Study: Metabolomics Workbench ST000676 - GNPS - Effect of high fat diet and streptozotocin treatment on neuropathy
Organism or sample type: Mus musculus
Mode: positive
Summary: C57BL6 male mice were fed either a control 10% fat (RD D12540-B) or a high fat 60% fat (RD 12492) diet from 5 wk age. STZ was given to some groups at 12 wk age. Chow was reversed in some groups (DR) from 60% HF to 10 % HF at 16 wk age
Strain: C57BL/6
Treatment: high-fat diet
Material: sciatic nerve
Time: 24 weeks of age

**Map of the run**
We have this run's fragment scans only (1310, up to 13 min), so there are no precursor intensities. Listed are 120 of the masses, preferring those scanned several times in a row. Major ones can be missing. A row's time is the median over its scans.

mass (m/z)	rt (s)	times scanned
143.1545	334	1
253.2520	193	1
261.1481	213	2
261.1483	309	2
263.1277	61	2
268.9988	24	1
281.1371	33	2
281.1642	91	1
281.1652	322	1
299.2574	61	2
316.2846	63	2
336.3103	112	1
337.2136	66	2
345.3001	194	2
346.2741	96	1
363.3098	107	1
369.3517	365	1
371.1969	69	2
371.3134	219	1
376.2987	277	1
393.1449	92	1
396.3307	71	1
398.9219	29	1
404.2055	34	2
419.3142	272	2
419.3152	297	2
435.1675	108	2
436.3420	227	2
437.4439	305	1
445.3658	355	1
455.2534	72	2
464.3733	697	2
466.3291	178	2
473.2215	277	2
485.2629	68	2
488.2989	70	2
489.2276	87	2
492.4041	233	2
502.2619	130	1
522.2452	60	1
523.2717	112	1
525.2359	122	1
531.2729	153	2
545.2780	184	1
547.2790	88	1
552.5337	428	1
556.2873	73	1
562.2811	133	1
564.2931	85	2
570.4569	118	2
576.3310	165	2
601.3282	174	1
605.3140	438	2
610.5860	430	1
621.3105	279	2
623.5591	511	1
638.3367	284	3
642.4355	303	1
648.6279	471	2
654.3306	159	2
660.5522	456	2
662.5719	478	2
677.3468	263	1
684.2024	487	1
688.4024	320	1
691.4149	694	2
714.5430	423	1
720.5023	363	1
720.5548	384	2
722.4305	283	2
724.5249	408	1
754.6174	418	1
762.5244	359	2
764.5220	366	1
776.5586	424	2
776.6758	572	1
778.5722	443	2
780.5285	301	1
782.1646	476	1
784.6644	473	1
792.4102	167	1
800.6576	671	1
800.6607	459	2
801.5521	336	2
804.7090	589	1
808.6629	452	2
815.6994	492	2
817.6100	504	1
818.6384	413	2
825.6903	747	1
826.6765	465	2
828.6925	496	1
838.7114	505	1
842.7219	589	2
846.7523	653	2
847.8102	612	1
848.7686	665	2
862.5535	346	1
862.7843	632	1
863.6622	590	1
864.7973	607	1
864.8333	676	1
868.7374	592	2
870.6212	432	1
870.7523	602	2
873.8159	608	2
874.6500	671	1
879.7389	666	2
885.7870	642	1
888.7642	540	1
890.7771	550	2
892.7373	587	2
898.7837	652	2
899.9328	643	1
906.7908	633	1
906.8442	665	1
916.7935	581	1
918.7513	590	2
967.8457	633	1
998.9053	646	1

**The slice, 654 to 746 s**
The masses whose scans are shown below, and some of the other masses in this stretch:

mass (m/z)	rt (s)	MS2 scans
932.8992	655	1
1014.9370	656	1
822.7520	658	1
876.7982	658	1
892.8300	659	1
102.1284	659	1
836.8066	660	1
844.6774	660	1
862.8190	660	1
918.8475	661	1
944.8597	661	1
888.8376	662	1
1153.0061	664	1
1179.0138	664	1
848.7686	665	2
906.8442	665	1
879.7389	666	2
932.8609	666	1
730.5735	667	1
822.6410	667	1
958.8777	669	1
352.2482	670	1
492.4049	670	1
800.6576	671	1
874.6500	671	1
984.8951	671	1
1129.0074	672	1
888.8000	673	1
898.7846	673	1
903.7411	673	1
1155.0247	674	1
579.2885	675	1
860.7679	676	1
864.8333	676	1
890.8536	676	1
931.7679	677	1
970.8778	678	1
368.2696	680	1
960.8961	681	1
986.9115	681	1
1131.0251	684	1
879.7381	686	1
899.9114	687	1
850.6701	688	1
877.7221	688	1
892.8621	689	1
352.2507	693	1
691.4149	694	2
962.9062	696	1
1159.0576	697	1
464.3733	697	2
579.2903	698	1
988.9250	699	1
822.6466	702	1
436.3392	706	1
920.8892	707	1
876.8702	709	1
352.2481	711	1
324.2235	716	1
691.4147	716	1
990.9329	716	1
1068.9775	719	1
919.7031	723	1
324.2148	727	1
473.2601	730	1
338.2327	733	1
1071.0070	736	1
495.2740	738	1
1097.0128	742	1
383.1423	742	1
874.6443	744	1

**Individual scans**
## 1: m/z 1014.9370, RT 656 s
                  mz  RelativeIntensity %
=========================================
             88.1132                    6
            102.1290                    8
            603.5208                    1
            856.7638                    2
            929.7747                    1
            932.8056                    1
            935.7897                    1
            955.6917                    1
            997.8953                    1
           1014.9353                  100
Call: Best ion formula, uncertain: C65H124NO6+. This scan alone may not settle the call.

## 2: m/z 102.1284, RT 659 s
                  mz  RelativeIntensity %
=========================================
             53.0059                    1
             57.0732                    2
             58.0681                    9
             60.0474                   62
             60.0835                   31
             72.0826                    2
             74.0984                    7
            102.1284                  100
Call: Best ion formula, uncertain: C6H16N+.

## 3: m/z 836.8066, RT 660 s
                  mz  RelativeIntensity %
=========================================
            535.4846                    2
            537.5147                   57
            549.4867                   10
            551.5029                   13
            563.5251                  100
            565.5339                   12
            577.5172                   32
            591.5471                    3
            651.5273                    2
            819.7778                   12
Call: The ion is C53H106NO5+. Class: Glycerolipids. This scan alone may not settle the call.
Annotated peaks:
m/z 819.7778 C53H103O5+ loss of NH3
m/z 551.5029 C35H67O4+

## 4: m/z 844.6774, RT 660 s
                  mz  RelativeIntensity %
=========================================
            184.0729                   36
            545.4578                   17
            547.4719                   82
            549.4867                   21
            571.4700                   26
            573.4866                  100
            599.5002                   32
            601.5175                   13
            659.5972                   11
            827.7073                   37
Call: Best ion formula, uncertain: C48H95NO8P+.
Annotated peaks:
m/z 659.5972 C43H79O4+
m/z 549.4867 C35H65O4+
m/z 547.4719 C35H63O4+
m/z 184.0729 C5H15NO4P+

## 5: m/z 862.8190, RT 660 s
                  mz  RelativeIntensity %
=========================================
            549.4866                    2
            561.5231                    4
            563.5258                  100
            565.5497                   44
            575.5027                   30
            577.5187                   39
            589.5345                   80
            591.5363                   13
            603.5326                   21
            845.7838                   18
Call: The ion is C55H108NO5+. This scan alone may not settle the call.

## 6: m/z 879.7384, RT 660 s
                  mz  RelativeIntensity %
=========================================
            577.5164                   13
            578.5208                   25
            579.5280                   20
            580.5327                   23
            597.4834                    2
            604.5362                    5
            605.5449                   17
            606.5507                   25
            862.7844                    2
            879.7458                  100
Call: Best ion formula, uncertain: C57H99O6+. This ion alone may not settle the call.

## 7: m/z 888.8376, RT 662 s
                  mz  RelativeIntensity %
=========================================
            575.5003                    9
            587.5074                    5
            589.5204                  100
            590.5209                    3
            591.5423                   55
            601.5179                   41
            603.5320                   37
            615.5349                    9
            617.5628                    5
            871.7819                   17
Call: Best ion formula, uncertain: C57H110NO5+.
Annotated peaks:
m/z 603.5320 C39H71O4+
m/z 589.5204 C38H69O4+
m/z 575.5003 C37H67O4+

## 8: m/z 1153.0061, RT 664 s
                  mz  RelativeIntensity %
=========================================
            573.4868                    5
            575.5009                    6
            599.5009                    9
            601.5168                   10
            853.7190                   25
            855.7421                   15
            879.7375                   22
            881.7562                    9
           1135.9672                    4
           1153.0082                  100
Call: The ion is C73H134NO8+.

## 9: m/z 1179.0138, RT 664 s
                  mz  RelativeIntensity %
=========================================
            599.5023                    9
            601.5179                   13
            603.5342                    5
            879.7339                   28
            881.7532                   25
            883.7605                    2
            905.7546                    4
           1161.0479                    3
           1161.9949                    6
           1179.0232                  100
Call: Best ion formula, uncertain: C75H136NO8+.

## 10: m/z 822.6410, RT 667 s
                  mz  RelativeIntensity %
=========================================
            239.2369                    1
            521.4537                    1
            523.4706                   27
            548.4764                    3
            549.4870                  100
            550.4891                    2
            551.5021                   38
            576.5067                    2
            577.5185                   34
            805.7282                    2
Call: [M+Na]+ of HexCer 40:1;O3, C46H89NO9. This ion alone may not settle the call.

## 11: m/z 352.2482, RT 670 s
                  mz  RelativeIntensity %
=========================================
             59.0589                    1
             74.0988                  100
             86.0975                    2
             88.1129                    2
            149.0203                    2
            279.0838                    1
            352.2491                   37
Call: The ion is C20H34NO4+. This scan alone may not settle the call.

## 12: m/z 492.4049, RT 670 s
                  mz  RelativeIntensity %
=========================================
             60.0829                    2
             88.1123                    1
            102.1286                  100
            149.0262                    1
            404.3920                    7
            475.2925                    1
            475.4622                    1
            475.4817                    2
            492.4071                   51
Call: Best ion formula, uncertain: C30H54NO4+.
Annotated peaks:
m/z 492.4071 C30H54NO4+ (precursor)
m/z 102.1286 C6H16N+

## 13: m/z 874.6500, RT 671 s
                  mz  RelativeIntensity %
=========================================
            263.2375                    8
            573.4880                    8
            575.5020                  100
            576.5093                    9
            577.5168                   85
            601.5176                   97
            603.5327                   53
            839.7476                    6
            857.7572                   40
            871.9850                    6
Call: Best ion formula, uncertain: C48H93NO10P+.
Annotated peaks:
m/z 603.5327 C39H71O4+
m/z 601.5176 C39H69O4+
m/z 577.5168 C37H69O4+
m/z 576.5093 C33H71NO4P+
m/z 575.5020 C37H67O4+
m/z 573.4880 C37H65O4+
m/z 263.2375 C18H31O+

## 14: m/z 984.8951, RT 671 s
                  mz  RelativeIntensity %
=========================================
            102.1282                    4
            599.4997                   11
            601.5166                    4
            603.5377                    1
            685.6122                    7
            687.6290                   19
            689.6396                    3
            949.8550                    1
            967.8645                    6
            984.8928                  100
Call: The ion is C63H118NO6+.
Annotated peaks:
m/z 984.8928 C63H118NO6+ (precursor)
m/z 967.8645 C63H115O6+ loss of NH3
m/z 949.8550 C63H113O5+ loss of H2O + NH3
m/z 687.6290 C45H83O4+
m/z 685.6122 C45H81O4+
m/z 603.5377 C39H71O4+
m/z 601.5166 C39H69O4+

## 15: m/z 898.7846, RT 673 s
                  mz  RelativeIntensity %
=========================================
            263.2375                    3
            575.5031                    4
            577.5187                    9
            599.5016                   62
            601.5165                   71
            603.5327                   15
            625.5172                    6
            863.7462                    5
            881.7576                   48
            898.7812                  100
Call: triacylglycerol; TG 54:5; C57H100O6; [M+NH4]+.
Annotated peaks:
m/z 898.7812 C57H104NO6+ (precursor)
m/z 881.7576 C57H101O6+ loss of NH3
m/z 863.7462 C57H99O5+ loss of H2O + NH3
m/z 625.5172 C41H69O4+
m/z 603.5327 C39H71O4+
m/z 601.5165 C39H69O4+
m/z 599.5016 C39H67O4+
m/z 577.5187 C37H69O4+
m/z 575.5031 C37H67O4+
m/z 263.2375 C18H31O+

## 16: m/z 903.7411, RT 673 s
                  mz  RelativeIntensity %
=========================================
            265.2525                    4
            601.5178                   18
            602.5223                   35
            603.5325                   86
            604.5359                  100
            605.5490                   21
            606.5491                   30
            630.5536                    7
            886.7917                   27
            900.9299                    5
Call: Appears at about the same time as scan 15, and the two masses fit one molecule, C57H100O6, as [M+NH4]+ there and [M+Na]+ here. That would make the ion C57H100NaO6+.
Annotated peaks:
m/z 265.2525 C18H33O+

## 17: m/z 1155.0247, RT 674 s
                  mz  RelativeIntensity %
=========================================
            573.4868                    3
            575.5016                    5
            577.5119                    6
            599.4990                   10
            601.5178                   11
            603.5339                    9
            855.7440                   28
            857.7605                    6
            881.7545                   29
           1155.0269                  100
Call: Likely formula C73H132O8 ([M+NH4]+, ion C73H136NO8+). Class: Glycerolipids.
Possible structures for C73H132O8 [M+NH4]+ (probability):
0.22 CCCCCC=CCC=CCCCCCCCC(=O)OCC(COC(=O)CCCCCCCC=CCC=CCCCCC)OC(=O)CCCCCCCC(CCCCCCCCC)OC(=O)CCCCCCCCCCCCCCC
0.18 CCCCCC=CCC=CCCCCCCCC(=O)OCC(COC(=O)CCCCCCCC=CCC=CCCCCC)OC(=O)CCCCCC(CCCCCCCCCCC)OC(=O)CCCCCCCCCCCCCCC
0.13 CCCCCC=CCC=CCCCCCCCC(=O)OCC(COC(=O)CCCCCCCC=CCC=CCCCCC)OC(=O)CCCC(CCCCCCCCCCCCC)OC(=O)CCCCCCCCCCCCCCC
0.47 something else
Annotated peaks:
m/z 1155.0269 C73H136NO8+ (precursor)
m/z 881.7545 C57H101O6+
m/z 857.7605 C55H101O6+
m/z 855.7440 C55H99O6+

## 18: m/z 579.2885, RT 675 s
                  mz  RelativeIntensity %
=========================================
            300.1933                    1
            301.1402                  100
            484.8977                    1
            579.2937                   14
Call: The ion is C32H44NaO8+. This scan alone may not settle the call.
Annotated peaks:
m/z 579.2937 C32H44NaO8+ (precursor)
m/z 301.1402 C16H22NaO4+

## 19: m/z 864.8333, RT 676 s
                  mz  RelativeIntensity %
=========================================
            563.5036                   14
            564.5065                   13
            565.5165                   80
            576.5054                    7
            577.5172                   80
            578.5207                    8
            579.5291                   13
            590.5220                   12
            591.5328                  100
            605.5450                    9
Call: Best ion formula, uncertain: C55H110NO5+.

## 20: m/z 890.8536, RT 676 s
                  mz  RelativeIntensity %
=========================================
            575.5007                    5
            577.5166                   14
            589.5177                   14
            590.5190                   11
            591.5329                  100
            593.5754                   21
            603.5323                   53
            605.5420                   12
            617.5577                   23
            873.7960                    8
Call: Best ion formula, uncertain: C57H112NO5+. This scan alone may not settle the call.
Annotated peaks:
m/z 591.5329 C38H71O4+
m/z 577.5166 C37H69O4+

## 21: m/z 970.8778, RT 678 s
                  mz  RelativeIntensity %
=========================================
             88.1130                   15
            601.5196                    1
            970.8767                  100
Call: Best ion formula, uncertain: C62H116NO6+.

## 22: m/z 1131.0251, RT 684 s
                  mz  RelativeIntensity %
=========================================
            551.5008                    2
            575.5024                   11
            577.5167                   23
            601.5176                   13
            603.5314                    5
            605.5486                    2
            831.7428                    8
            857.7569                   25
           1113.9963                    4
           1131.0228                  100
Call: Likely formula C71H132O8 ([M+NH4]+, ion C71H136NO8+).

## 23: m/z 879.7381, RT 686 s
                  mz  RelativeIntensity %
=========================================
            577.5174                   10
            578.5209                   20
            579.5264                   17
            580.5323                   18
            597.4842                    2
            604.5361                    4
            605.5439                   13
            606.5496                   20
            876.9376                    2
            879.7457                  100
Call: Best ion formula, uncertain: C57H99O6+. This ion alone may not settle the call.

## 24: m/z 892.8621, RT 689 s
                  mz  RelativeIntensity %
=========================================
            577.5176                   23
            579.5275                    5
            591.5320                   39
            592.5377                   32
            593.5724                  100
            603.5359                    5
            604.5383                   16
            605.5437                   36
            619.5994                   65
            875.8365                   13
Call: The ion is C57H114NO5+. This scan alone may not settle the call.
Annotated peaks:
m/z 619.5994 C41H79O3+

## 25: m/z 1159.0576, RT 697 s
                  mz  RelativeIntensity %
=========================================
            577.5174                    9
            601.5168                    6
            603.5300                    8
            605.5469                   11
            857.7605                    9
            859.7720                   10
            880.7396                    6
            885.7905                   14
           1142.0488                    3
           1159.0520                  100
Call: Likely formula C73H136O8 ([M+NH4]+, ion C73H140NO8+).

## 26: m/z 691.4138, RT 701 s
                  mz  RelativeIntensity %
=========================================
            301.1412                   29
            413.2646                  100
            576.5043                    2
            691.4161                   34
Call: Best ion formula, uncertain: C40H60NaO8+. This scan alone may not settle the call.
Annotated peaks:
m/z 691.4161 C40H60NaO8+ (precursor)
m/z 413.2646 C24H38NaO4+
m/z 301.1412 C16H22NaO4+

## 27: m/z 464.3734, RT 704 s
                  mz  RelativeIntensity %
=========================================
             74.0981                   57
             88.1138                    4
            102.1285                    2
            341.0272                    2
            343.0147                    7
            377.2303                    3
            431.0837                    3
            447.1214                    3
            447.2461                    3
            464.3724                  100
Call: Best ion formula, uncertain: C28H50NO4+. This scan alone may not settle the call.

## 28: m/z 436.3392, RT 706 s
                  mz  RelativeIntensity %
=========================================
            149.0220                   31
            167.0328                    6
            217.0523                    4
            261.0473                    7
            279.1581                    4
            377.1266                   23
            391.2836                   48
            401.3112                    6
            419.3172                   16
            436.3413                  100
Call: The ion is C26H46NO4+. This scan alone may not settle the call.

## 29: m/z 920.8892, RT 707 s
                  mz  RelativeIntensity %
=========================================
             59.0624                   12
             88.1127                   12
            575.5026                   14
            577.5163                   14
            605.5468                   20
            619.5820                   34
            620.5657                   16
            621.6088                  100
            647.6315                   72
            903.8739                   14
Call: Best ion formula, uncertain: C59H116NO5+. The selected precursor is its M+2 isotope peak.

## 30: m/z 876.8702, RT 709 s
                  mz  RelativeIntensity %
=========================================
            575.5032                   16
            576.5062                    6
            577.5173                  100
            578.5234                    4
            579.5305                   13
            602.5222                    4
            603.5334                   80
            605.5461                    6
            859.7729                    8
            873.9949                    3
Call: Best ion formula, uncertain: C57H114NO4+. This ion alone may not settle the call. Some main peaks are unassigned, so the spectrum may be mixed.

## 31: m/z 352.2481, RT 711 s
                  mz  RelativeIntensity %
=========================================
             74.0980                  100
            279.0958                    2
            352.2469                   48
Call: The ion is C20H34NO4+. This scan alone may not settle the call.

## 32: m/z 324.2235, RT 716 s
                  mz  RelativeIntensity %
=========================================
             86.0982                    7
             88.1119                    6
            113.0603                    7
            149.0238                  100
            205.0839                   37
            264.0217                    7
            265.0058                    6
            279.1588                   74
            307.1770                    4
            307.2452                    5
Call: Small ions: 113.0603 C6H9O2+, 88.1119 C5H14N+.

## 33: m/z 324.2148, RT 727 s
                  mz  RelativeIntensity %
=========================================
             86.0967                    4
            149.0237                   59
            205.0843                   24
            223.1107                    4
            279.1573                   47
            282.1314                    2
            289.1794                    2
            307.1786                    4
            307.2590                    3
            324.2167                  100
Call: Best ion formula, uncertain: C18H30NO4+. This scan alone may not settle the call.

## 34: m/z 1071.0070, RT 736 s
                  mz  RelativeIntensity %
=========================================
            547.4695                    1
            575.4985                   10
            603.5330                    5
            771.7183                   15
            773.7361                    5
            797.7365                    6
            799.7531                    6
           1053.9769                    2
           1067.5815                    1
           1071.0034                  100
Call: Best ion formula, uncertain: C69H132NO6+.
Annotated peaks:
m/z 1071.0034 C69H132NO6+ (precursor)
m/z 1053.9769 C69H129O6+ loss of NH3
m/z 799.7531 C53H99O4+
m/z 797.7365 C53H97O4+
m/z 773.7361 C51H97O4+
m/z 771.7183 C51H95O4+
m/z 603.5330 C39H71O4+

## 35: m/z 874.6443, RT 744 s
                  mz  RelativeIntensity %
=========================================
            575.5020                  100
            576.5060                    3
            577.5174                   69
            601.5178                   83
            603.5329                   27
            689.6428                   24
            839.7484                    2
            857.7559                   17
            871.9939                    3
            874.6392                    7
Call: Best ion formula, uncertain: C48H93NO10P+.
Annotated peaks:
m/z 689.6428 C45H85O4+
m/z 603.5329 C39H71O4+
m/z 601.5178 C39H69O4+
m/z 577.5174 C37H69O4+
m/z 575.5020 C37H67O4+

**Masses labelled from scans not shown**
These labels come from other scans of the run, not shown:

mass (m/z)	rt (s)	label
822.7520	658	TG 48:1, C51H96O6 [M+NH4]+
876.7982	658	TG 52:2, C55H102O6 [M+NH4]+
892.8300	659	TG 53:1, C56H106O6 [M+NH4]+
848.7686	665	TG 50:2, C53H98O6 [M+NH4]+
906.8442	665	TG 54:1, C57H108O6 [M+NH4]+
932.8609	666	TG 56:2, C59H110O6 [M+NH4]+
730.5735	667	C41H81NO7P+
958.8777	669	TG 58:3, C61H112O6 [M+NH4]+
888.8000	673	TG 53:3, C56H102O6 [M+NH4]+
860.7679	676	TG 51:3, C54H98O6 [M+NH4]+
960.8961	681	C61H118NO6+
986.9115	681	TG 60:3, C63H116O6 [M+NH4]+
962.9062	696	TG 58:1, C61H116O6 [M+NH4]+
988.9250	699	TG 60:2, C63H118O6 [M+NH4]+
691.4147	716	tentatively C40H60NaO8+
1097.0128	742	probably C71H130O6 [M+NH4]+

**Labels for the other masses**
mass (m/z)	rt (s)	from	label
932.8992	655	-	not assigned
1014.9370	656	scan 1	tentatively C65H124NO6+
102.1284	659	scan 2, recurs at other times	tentatively C6H16N+ (perhaps background, or a peak's tail)
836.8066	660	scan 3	probably C53H106NO5+
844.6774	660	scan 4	tentatively C48H95NO8P+
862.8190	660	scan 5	probably C55H108NO5+
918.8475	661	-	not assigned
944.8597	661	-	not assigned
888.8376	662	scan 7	tentatively C57H110NO5+
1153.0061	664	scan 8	probably C73H134NO8+
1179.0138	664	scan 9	tentatively C75H136NO8+
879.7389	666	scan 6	tentatively C57H99O6+
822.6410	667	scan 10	likely HexCer 40:1;O3, C46H89NO9 [M+Na]+
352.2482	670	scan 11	probably C20H34NO4+
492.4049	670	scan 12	tentatively C30H54NO4+
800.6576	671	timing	probably [M+H]+ of the molecule that gives 822.6410 (likely HexCer 40:1;O3)
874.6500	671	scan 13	tentatively C48H93NO10P+
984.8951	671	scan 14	C63H118NO6+
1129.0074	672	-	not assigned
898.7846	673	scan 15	TG 54:5, C57H100O6 [M+NH4]+
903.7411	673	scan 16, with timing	probably [M+Na]+ of the molecule that gives 898.7846 (TG 54:5)
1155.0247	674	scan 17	probably C73H132O8 [M+NH4]+
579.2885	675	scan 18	probably C32H44NaO8+
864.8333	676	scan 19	tentatively C55H110NO5+
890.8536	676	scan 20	tentatively C57H112NO5+
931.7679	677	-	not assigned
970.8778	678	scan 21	tentatively C62H116NO6+
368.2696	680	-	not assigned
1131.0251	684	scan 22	probably C71H132O8 [M+NH4]+
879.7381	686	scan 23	tentatively C57H99O6+
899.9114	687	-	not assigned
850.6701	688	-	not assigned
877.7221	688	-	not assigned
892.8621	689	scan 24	probably C57H114NO5+
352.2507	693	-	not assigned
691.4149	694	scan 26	tentatively C40H60NaO8+
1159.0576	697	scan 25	probably C73H136O8 [M+NH4]+
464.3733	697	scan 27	tentatively C28H50NO4+
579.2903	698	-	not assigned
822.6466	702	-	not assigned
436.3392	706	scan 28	probably C26H46NO4+
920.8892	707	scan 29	perhaps an isotope peak of C59H116NO5+
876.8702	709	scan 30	tentatively C57H114NO4+ (the spectrum may be mixed)
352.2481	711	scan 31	probably C20H34NO4+
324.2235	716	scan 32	not assigned
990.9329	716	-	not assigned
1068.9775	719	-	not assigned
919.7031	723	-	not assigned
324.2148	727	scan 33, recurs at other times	tentatively C18H30NO4+ (perhaps background, or a peak's tail)
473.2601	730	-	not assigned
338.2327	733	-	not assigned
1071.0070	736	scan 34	tentatively C69H132NO6+
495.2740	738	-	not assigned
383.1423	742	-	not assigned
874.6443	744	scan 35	tentatively C48H93NO10P+

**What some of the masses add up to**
- At 667 s, 2 masses probably come from one molecule, likely HexCer 40:1;O3 (C46H89NO9): 822.6410 [M+Na]+ and 800.6576 [M+H]+.
- At 673 s, 2 masses probably come from one molecule, TG 54:5 (C57H100O6): 898.7846 [M+NH4]+ and 903.7411 [M+Na]+.